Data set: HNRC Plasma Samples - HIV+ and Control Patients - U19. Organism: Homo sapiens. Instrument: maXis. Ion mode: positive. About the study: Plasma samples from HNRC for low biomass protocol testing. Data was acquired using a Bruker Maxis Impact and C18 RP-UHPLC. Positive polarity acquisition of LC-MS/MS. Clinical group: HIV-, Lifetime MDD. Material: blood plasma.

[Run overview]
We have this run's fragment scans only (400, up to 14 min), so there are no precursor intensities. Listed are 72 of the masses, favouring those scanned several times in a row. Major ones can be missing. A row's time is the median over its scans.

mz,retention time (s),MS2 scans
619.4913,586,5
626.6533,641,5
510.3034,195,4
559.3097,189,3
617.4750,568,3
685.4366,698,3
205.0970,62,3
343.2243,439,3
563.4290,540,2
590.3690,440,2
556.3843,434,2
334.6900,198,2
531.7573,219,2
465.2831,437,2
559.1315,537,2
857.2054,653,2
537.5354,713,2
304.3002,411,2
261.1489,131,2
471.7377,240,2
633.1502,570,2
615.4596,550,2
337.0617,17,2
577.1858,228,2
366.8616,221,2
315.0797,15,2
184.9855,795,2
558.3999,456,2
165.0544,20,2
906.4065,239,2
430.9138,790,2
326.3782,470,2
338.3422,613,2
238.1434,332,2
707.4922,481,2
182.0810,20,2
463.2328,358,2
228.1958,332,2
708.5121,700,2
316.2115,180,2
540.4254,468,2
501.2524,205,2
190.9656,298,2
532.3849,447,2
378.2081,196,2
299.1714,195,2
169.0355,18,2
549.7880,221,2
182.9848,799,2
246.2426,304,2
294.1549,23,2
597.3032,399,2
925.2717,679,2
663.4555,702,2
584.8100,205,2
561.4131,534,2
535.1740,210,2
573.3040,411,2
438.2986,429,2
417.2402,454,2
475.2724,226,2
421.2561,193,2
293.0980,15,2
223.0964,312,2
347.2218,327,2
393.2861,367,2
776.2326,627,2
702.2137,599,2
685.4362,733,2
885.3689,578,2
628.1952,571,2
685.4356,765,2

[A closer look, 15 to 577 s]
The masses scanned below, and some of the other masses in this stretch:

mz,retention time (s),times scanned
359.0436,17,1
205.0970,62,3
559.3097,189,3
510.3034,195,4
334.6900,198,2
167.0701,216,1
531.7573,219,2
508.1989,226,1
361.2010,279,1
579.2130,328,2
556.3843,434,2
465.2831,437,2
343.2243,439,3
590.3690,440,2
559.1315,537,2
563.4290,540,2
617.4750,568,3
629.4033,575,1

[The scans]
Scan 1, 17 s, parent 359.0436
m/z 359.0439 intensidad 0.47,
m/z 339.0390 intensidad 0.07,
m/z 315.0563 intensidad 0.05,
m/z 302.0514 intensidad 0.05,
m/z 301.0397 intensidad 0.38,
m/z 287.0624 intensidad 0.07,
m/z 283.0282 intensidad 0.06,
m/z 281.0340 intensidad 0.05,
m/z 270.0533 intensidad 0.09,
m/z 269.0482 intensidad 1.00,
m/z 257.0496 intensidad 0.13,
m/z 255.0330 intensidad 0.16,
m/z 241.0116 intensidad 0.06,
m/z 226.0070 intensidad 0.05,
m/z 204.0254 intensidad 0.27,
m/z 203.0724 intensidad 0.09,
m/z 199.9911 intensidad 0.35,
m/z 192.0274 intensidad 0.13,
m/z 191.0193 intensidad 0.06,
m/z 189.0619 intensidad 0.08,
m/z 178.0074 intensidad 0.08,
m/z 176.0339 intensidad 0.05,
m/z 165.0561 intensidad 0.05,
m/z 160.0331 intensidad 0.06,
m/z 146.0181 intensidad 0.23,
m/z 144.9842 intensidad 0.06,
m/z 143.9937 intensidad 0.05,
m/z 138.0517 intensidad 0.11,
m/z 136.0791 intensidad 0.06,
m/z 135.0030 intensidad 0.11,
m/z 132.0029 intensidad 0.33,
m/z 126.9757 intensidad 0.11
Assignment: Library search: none. Formula candidates: C9H12N4NaO10+ 0.15.

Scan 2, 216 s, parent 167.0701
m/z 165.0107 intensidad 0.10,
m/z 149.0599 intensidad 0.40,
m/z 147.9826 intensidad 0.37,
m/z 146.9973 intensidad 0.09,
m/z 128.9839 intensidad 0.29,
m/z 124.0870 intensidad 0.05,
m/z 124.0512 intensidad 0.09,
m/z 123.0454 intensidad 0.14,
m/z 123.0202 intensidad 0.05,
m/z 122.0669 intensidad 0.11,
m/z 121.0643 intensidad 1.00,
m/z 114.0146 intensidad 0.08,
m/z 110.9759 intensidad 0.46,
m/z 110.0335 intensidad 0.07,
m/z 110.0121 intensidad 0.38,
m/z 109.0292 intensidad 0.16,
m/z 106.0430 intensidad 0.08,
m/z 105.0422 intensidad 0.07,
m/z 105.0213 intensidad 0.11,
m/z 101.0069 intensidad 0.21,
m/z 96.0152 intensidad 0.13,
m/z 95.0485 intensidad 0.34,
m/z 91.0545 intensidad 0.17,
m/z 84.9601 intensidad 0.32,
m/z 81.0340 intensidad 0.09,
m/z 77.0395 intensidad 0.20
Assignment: C9H11O3+; most likely C9H10O3 as [M+H]+. No structure assigned.

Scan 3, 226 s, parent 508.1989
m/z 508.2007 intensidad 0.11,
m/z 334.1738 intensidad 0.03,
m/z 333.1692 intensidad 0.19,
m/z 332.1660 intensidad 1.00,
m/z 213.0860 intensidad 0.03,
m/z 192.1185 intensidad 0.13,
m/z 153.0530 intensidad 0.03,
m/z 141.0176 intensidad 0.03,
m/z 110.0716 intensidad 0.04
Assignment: C25H31FNO9+; most likely C25H30FNO9 as [M+H]+. No structure assigned. Class: Organooxygen compounds.
Peak formulas, by exact mass:
  192.1185 C12H15FN+
  332.1660 C19H23FNO3+
  508.2007 precursor
Ranked candidates for C25H30FNO9 [M+H]+:
  COc1cc(OCC2CNCCC2c2ccc(F)cc2)ccc1OC1OC(C(=O)O)C(O)C(O)C1O (15%)
  COc1cc(OC2OC(C(=O)O)C(O)C(O)C2O)ccc1OCC1CNCCC1c1ccc(F)cc1 (in silico) (5%)
  COc1ccc(OCC2CNCCC2c2ccc(F)cc2)cc1OC1OC(C(=O)O)C(O)C(O)C1O (in silico) (3%)
  none of these (77%)

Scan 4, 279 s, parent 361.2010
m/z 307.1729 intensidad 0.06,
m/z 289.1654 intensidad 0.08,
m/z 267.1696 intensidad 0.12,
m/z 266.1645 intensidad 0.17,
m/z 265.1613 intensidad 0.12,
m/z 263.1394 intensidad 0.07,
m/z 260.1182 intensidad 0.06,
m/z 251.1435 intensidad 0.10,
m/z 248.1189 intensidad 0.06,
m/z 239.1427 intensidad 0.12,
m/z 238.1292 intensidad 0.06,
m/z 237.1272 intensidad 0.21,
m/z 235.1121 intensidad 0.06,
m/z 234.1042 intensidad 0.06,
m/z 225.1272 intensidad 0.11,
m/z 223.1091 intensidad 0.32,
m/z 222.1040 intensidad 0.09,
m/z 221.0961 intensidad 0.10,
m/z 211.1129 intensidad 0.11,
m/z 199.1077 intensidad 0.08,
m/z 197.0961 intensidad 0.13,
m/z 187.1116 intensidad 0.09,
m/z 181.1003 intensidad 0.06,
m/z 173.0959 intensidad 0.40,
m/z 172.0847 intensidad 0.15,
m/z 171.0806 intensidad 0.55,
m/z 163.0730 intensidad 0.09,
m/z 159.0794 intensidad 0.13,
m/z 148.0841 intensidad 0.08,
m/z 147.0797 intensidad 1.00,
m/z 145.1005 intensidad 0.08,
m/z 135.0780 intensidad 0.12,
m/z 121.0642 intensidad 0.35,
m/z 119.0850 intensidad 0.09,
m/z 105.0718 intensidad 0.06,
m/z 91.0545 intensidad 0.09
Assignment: Likely prednisolone, CC12C=CC(=O)C=C1CCC1C2C(O)CC2(C)C1CCC2(O)C(=O)CO or a close isomer (C21H28O5, [M+H]+). Class: Steroids and steroid derivatives.
Peak formulas, by exact mass:
  91.0545 C7H7+
  119.0850 C9H11+
  121.0642 C8H9O+
  145.1005 C11H13+
  147.0797 C10H11O+
  159.0794 C11H11O+
  171.0806 C12H11O+
  173.0959 C12H13O+
  181.1003 C14H13+
  187.1116 C13H15O+
  197.0961 C14H13O+
  225.1272 C16H17O+
  239.1427 C17H19O+
  251.1435 C18H19O+
Ranked candidates for C21H28O5 [M+H]+:
  prednisolone, CC12C=CC(=O)C=C1CCC1C2C(O)CC2(C)C1CCC2(O)C(=O)CO (41%)
  CC12C=CC(=O)C=C1C(O)CC1C2CCC2(C)C1CCC2(O)C(=O)CO (14%)
  CC12C=CC(=O)C=C1CCC1C2CCC2(C)C(O)(C(=O)CO)CCC12O (8%)
  CC1CC2C3CCC4=CC(=O)C=CC4(C)C3C(O)CC2(O)C1C(=O)CO (8%)
  CC12C=CC(=O)C=C1CC(O)C1C2CCC2(C)C1CCC2(O)C(=O)CO (7%)
  none of these (22%)

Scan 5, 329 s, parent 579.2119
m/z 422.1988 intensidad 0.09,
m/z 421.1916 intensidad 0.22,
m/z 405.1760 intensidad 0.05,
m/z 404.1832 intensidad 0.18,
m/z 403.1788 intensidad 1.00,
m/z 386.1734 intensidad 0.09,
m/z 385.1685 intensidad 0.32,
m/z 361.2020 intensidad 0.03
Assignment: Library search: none. Formula candidates: C26H35N4O9S+ 0.08. Losses from the precursor: C6H8O6 to 403.1788.

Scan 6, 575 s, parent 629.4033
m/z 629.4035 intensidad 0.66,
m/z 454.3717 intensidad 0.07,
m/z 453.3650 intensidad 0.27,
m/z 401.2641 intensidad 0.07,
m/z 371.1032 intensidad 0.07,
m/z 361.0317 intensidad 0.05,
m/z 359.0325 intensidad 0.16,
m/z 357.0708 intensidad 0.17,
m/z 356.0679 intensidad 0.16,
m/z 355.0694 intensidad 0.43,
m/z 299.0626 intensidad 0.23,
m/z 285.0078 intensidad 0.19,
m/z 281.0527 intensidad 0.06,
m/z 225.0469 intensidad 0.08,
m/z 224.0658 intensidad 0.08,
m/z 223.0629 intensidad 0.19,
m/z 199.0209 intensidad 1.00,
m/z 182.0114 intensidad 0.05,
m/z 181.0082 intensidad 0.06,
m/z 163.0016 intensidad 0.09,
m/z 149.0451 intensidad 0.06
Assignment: Likely siloxane background ion.

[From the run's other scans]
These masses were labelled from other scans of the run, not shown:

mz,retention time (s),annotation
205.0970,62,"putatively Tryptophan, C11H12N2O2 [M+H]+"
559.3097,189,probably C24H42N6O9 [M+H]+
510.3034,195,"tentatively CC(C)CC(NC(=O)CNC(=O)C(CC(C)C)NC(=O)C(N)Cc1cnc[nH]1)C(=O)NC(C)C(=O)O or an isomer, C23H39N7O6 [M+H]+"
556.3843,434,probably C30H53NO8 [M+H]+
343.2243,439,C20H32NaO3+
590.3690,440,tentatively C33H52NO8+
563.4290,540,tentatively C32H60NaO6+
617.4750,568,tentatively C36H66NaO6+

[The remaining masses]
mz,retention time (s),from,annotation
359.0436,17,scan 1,unknown
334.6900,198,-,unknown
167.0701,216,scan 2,probably C9H10O3 [M+H]+
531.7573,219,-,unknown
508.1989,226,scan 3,probably C25H30FNO9 [M+H]+
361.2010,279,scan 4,"likely prednisolone or an isomer, C21H28O5 [M+H]+"
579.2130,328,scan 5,unknown
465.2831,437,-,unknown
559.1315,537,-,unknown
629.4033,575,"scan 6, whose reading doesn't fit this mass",unknown